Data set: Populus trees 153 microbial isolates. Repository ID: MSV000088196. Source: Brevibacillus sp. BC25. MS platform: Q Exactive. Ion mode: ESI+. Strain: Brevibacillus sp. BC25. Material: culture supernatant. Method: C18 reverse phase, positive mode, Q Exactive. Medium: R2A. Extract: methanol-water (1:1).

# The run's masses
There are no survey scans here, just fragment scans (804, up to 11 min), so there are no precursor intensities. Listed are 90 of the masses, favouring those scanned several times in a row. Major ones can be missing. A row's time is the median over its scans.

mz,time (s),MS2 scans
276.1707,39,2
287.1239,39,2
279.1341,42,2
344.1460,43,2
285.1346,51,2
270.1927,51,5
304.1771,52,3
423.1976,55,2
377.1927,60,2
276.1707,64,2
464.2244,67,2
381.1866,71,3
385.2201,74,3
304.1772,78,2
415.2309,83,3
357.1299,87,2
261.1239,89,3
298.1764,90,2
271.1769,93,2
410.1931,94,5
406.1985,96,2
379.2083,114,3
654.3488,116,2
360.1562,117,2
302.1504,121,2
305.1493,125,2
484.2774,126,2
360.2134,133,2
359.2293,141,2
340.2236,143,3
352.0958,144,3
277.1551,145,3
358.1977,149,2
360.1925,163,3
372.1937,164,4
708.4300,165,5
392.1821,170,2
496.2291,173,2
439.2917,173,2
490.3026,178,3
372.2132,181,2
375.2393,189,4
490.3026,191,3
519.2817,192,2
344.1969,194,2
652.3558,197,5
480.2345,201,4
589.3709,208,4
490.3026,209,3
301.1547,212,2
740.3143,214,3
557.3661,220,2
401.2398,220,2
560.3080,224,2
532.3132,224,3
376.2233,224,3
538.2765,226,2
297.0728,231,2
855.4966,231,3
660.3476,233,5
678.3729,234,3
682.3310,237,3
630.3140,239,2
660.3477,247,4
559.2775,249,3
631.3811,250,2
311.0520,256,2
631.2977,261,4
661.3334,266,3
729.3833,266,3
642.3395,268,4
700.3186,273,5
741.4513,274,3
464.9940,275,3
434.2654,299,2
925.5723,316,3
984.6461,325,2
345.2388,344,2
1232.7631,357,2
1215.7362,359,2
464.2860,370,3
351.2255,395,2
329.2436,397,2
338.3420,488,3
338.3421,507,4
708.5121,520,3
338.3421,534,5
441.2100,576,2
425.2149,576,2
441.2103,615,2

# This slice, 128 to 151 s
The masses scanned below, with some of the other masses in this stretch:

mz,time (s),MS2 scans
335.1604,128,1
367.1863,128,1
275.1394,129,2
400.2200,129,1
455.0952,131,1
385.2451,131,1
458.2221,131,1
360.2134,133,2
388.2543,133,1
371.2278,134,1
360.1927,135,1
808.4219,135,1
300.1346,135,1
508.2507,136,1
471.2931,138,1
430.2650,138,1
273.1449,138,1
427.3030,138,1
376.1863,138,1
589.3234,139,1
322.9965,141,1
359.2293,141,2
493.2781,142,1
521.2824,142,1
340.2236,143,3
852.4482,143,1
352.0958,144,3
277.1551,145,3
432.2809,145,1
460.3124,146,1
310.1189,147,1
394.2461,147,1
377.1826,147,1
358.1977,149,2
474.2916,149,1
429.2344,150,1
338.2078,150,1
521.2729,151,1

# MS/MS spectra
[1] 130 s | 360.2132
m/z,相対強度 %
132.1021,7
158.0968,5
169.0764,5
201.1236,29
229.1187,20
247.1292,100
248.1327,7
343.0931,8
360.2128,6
Ion C16H30N3O6+, likely [M+H]+ of C16H29N3O6; structure open.
Annotated peaks: 132.1021: C6H14NO2+ | 158.0968: C11H12N+ | 169.0764: C11H9N2+ | 201.1236: C9H17N2O3+ | 229.1187: C10H17N2O4+ | 247.1292: C10H19N2O5+ | 360.2128: C16H30N3O6+ (precursor)

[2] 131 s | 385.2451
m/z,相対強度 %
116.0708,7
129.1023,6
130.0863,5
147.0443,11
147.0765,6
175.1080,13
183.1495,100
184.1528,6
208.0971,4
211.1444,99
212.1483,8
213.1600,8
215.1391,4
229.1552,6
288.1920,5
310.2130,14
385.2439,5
Ion C18H33N4O5+, likely [M+H]+ of C18H32N4O5; structure open. Class: Polypeptides.
Ranked candidates for C18H32N4O5 [M+H]+: 0.08 CCC(C)C(NC(=O)C1CCCN1)C(=O)NC(C(=O)NCC(=O)O)C(C)C (in silico) | 0.07 CC(C)CC(NC(=O)C1CCCN1)C(=O)NC(C(=O)NCC(=O)O)C(C)C (in silico) | 0.85 not listed
Annotated peaks: 116.0708: C5H10NO2+ | 129.1023: C6H13N2O+ | 130.0863: C6H12NO2+ | 147.0443: C9H7O2+ | 147.0765: C5H11N2O3+ | 175.1080: C7H15N2O3+ | 183.1495: C10H19N2O+ | 208.0971: C11H14NO3+ | 211.1444: C11H19N2O2+ | 213.1600: C11H21N2O2+ | 215.1391: C10H19N2O3+ | 229.1552: C11H21N2O3+ | 288.1920: C13H26N3O4+ (loss of C5H7NO) | 310.2130: C16H28N3O3+ (loss of C2H5NO2) | 385.2439: C18H33N4O5+ (precursor)

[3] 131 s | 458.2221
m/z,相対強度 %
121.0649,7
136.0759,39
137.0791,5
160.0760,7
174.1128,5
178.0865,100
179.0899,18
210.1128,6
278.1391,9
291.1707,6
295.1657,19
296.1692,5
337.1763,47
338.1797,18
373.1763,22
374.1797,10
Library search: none. Formula: undetermined. Low-mass fragments fit 174.1128 C8H16NO3+, 136.0759 C8H10NO+, 121.0649 C8H9O+.

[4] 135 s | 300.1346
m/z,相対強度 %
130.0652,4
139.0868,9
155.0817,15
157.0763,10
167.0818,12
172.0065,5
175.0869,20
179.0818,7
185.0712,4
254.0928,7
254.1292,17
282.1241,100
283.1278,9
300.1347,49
Ion C16H18N3O3+, likely [M+H]+ of C16H17N3O3; structure open.
Ranked candidates for C16H17N3O3 [M+H]+: 0.45 O=C1C2CC3(O)c4ccccc4NC3N2C(=O)C2CCCN12 | 0.03 O=C1NC(CC23OC2Nc2ccccc23)C(=O)N2CCCC12 (in silico) | 0.52 not listed
Annotated peaks: 130.0652: C9H8N+ | 139.0868: C7H11N2O+ | 155.0817: C7H11N2O2+ | 157.0763: C10H9N2+ | 167.0818: C8H11N2O2+ | 175.0869: C10H11N2O+ | 179.0818: C9H11N2O2+ | 185.0712: C11H9N2O+ | 254.0928: C14H12N3O2+ (loss of C2H6O) | 254.1292: C15H16N3O+ (loss of CH2O2) | 282.1241: C16H16N3O2+ (loss of H2O) | 300.1347: C16H18N3O3+ (precursor)

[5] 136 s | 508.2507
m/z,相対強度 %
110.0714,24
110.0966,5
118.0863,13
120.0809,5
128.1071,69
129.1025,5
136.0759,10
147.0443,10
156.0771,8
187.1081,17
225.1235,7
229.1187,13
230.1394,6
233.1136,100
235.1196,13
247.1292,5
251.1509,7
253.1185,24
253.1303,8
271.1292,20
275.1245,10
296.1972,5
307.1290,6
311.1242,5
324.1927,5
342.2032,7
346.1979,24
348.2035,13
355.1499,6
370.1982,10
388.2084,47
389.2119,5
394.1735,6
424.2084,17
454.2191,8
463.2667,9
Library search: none. Ranked ion formulas (unconfirmed): C21H38N3O11+ 0.14. Neutral losses: C6H10O5 to 346.1979. Low-mass fragments fit 156.0771 C6H10N3O2+, 136.0759 C8H10NO+, 129.1025 C6H13N2O+, 128.1071 C7H14NO+, 118.0863 C5H12NO2+, 110.0966 C7H12N+, 110.0714 C5H8N3+.

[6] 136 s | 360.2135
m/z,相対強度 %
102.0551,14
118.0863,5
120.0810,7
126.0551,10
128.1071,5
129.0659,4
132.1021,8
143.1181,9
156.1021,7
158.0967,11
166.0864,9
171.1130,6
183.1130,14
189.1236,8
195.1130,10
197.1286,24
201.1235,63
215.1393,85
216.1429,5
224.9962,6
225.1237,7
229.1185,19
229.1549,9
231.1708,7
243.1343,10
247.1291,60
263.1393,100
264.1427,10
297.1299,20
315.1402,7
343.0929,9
Ion C16H30N3O6+, likely [M+H]+ of C16H29N3O6; structure open.
Annotated peaks: 102.0551: C4H8NO2+ | 118.0863: C5H12NO2+ | 126.0551: C6H8NO2+ | 128.1071: C7H14NO+ | 129.0659: C5H9N2O2+ | 132.1021: C6H14NO2+ | 143.1181: C7H15N2O+ | 156.1021: C8H14NO2+ | 158.0967: C11H12N+ | 166.0864: C9H12NO2+ | 171.1130: C8H15N2O2+ | 183.1130: C9H15N2O2+ | 189.1236: C8H17N2O3+ | 195.1130: C10H15N2O2+ | 197.1286: C10H17N2O2+ | 201.1235: C9H17N2O3+ | 215.1393: C10H19N2O3+ | 225.1237: C11H17N2O3+ | 229.1185: C10H17N2O4+ | 229.1549: C11H21N2O3+ | 231.1708: C11H23N2O3+ | 243.1343: C11H19N2O4+ | 247.1291: C10H19N2O5+ | 263.1393: C14H19N2O3+

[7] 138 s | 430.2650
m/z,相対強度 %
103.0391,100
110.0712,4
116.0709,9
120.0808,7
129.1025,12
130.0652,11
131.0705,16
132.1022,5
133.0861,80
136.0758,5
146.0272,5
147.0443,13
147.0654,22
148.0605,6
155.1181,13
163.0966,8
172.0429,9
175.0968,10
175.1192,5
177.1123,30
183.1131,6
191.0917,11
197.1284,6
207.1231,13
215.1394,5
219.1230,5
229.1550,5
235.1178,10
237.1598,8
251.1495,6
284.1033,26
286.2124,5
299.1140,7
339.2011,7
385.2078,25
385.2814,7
Ion C18H40NO10+, likely [M+NH4]+ of C18H36O10; structure open.
Annotated peaks: 103.0391: C4H7O3+ | 131.0705: C6H11O3+ | 133.0861: C6H13O3+ | 147.0443: C9H7O2+ | 147.0654: C6H11O4+ | 163.0966: C7H15O4+ | 175.0968: C8H15O4+ | 177.1123: C8H17O4+ | 191.0917: C8H15O5+ | 207.1231: C9H19O5+ | 219.1230: C10H19O5+ | 235.1178: C10H19O6+ | 251.1495: C11H23O6+ | 339.2011: C15H31O8+ (loss of C3H9NO2) | 385.2078: C16H33O10+ (loss of C2H7N)

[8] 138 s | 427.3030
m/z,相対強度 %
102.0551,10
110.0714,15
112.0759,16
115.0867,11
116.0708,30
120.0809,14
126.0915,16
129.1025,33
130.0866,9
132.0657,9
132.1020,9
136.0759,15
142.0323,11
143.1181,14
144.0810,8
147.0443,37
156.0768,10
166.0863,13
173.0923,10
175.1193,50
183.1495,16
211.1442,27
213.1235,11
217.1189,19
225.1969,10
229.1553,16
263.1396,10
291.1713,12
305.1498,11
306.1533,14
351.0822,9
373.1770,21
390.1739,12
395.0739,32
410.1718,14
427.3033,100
Likely leupeptin, CC(=O)NC(CC(C)C)C(=O)NC(CC(C)C)C(=O)NC(C=O)CCCNC(=N)N or a close isomer (C20H38N6O4, [M+H]+). Class: Carboxylic acids and derivatives. A better scan would help confirm this.
Annotated peaks: 102.0551: C4H8NO2+ | 110.0714: C5H8N3+ | 112.0759: C6H10NO+ | 115.0867: C5H11N2O+ | 116.0708: C5H10NO2+ | 126.0915: C7H12NO+ | 129.1025: C6H13N2O+ | 130.0866: C6H12NO2+ | 132.0657: C5H10NO3+ | 132.1020: C6H14NO2+ | 136.0759: C8H10NO+ | 143.1181: C7H15N2O+ | 144.0810: C10H10N+ | 147.0443: C9H7O2+ | 156.0768: C6H10N3O2+ | 166.0863: C9H12NO2+ | 173.0923: C7H13N2O3+ | 175.1193: C6H15N4O2+ | 183.1495: C10H19N2O+ | 211.1442: C11H19N2O2+ | 213.1235: C10H17N2O3+ | 225.1969: C13H25N2O+ | 229.1553: C11H21N2O3+ | 427.3033: C20H39N6O4+ (precursor)

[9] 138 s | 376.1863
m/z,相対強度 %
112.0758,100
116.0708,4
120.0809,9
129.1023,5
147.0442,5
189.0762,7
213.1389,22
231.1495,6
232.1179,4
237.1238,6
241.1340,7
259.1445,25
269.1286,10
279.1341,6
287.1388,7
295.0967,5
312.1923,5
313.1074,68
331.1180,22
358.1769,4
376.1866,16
Tentative composition C19H26N3O5+. This ion alone may not settle the call.
Annotated peaks: 112.0758: C6H10NO+ | 116.0708: C5H10NO2+ | 129.1023: C6H13N2O+ | 147.0442: C9H7O2+ | 189.0762: C8H13O5+ | 213.1389: C14H17N2+ | 231.1495: C14H19N2O+ | 232.1179: C10H18NO5+ | 237.1238: C12H17N2O3+ | 241.1340: C15H17N2O+ | 259.1445: C15H19N2O2+ | 269.1286: C16H17N2O2+ | 279.1341: C14H19N2O4+ (loss of C5H7NO) | 287.1388: C16H19N2O3+ (loss of C3H7NO2) | 358.1769: C19H24N3O4+ (loss of H2O) | 376.1866: C19H26N3O5+ (precursor)

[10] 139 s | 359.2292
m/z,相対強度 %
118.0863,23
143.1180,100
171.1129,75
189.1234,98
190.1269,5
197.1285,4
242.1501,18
Ion C16H31N4O5+, likely [M+H]+ of C16H30N4O5; structure open.
Annotated peaks: 118.0863: C5H12NO2+ | 143.1180: C7H15N2O+ | 171.1129: C8H15N2O2+ | 189.1234: C8H17N2O3+ | 197.1285: C10H17N2O2+ | 242.1501: C11H20N3O3+

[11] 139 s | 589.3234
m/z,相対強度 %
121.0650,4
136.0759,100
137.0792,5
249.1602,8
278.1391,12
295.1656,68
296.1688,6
Composition C30H45N4O8+; not identified further. Class: Carboxylic acids and derivatives.
Annotated peaks: 121.0650: C8H9O+ | 136.0759: C8H10NO+ | 249.1602: C14H21N2O2+ | 278.1391: C15H20NO4+ | 295.1656: C15H23N2O4+

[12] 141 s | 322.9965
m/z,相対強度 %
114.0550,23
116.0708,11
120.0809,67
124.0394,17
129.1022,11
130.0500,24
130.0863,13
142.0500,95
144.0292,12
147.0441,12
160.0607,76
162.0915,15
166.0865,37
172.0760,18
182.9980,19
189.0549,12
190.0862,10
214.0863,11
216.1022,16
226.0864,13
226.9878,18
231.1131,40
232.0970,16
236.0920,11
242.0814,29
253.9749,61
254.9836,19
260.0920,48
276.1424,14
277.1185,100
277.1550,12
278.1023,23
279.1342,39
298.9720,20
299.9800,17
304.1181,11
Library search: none. Formula: undetermined. Low-mass fragments fit 116.0708 C5H10NO2+, 114.0550 C5H8NO2+.

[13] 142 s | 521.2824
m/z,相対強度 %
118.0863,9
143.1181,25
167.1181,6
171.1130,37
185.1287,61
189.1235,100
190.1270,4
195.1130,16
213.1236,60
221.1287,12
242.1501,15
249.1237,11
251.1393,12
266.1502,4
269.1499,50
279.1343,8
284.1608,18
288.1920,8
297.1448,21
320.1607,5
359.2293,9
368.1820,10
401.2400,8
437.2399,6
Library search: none. Ranked ion formulas (unconfirmed): C22H41N4O10+ 0.22. Low-mass fragments fit 171.1130 C8H15N2O2+, 167.1181 C9H15N2O+, 143.1181 C7H15N2O+, 118.0863 C5H12NO2+.

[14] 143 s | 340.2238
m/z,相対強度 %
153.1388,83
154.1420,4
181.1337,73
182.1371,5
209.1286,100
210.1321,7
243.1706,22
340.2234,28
Ion C17H30N3O4+, likely [M+H]+ of C17H29N3O4; structure open.
Annotated peaks: 153.1388: C9H17N2+ | 181.1337: C10H17N2O+ | 209.1286: C11H17N2O2+ | 243.1706: C12H23N2O3+ (loss of C5H7NO) | 340.2234: C17H30N3O4+ (precursor)

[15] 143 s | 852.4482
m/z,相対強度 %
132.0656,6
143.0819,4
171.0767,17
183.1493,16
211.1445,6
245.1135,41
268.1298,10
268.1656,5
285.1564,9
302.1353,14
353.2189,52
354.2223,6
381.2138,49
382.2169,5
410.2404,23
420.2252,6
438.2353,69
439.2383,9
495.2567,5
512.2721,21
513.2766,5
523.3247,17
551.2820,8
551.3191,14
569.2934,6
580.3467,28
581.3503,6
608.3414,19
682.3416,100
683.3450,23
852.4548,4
Ion C38H62N9O13+, likely [M+H]+ of C38H61N9O13; structure open.
Annotated peaks: 132.0656: C5H10NO3+ | 143.0819: C6H11N2O2+ | 171.0767: C7H11N2O3+ | 183.1493: C10H19N2O+ | 211.1445: C11H19N2O2+ | 245.1135: C10H17N2O5+ | 268.1656: C13H22N3O3+ | 852.4548: C38H62N9O13+ (precursor)

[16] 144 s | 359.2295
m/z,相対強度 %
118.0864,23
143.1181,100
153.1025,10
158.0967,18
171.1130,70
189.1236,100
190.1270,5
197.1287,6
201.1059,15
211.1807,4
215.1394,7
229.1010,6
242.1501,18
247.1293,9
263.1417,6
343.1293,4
Ion C16H31N4O5+, likely [M+H]+ of C16H30N4O5; structure open.
Annotated peaks: 118.0864: C5H12NO2+ | 143.1181: C7H15N2O+ | 153.1025: C8H13N2O+ | 158.0967: C11H12N+ | 171.1130: C8H15N2O2+ | 189.1236: C8H17N2O3+ | 197.1287: C10H17N2O2+ | 211.1807: C12H23N2O+ | 215.1394: C10H19N2O3+ | 242.1501: C11H20N3O3+ | 247.1293: C10H19N2O5+

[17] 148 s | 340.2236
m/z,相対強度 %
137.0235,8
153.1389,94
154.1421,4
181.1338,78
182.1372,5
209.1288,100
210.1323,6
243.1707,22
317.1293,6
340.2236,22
Ion C17H30N3O4+, likely [M+H]+ of C17H29N3O4; structure open.
Annotated peaks: 137.0235: C7H5O3+ | 153.1389: C9H17N2+ | 181.1338: C10H17N2O+ | 209.1288: C11H17N2O2+ | 243.1707: C12H23N2O3+ (loss of C5H7NO) | 340.2236: C17H30N3O4+ (precursor)

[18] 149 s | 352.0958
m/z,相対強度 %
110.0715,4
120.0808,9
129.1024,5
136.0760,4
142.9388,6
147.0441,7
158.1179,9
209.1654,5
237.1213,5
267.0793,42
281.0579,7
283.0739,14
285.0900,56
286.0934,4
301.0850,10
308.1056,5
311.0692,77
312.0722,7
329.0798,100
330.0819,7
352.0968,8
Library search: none. Formula: undetermined. Low-mass fragments fit 129.1024 C6H13N2O+.

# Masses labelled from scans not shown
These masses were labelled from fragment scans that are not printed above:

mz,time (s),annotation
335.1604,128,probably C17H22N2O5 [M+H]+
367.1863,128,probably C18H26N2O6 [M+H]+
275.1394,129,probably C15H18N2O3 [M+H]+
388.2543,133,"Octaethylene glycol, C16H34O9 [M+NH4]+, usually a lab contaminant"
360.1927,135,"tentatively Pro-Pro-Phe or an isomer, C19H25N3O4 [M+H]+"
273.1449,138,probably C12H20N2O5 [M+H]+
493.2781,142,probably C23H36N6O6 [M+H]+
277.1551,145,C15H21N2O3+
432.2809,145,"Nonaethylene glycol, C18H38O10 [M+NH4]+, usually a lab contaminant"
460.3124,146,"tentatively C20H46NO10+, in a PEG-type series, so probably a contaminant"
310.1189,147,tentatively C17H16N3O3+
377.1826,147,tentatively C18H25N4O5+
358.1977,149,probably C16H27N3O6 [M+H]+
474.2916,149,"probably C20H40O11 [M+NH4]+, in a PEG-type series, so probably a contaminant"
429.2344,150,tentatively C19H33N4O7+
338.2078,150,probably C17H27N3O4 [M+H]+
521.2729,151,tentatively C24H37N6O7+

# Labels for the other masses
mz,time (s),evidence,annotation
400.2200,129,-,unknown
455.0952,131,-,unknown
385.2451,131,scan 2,probably C18H32N4O5 [M+H]+
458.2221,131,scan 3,unknown
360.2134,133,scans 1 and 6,probably C16H29N3O6 [M+H]+
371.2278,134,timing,"probably [M+H]+ of the molecule that gives 388.2543 (Octaethylene glycol), usually a lab contaminant"
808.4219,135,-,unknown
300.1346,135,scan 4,probably C16H17N3O3 [M+H]+
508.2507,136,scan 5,unknown
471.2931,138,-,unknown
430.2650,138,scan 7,"probably C18H36O10 [M+NH4]+, in a PEG-type series, so probably a contaminant"
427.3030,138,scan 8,"likely leupeptin or an isomer, C20H38N6O4 [M+H]+"
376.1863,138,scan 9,tentatively C19H26N3O5+
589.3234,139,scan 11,C30H45N4O8+
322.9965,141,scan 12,unknown
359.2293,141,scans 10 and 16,probably C16H30N4O5 [M+H]+
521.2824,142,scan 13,unknown
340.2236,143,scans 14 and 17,probably C17H29N3O4 [M+H]+
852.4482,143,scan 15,probably C38H61N9O13 [M+H]+
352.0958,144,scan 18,unknown
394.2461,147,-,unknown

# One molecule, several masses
- At 133 s, 2 masses probably come from one molecule, Octaethylene glycol (C16H34O9), usually a lab contaminant: 388.2543 [M+NH4]+ and 371.2278 [M+H]+.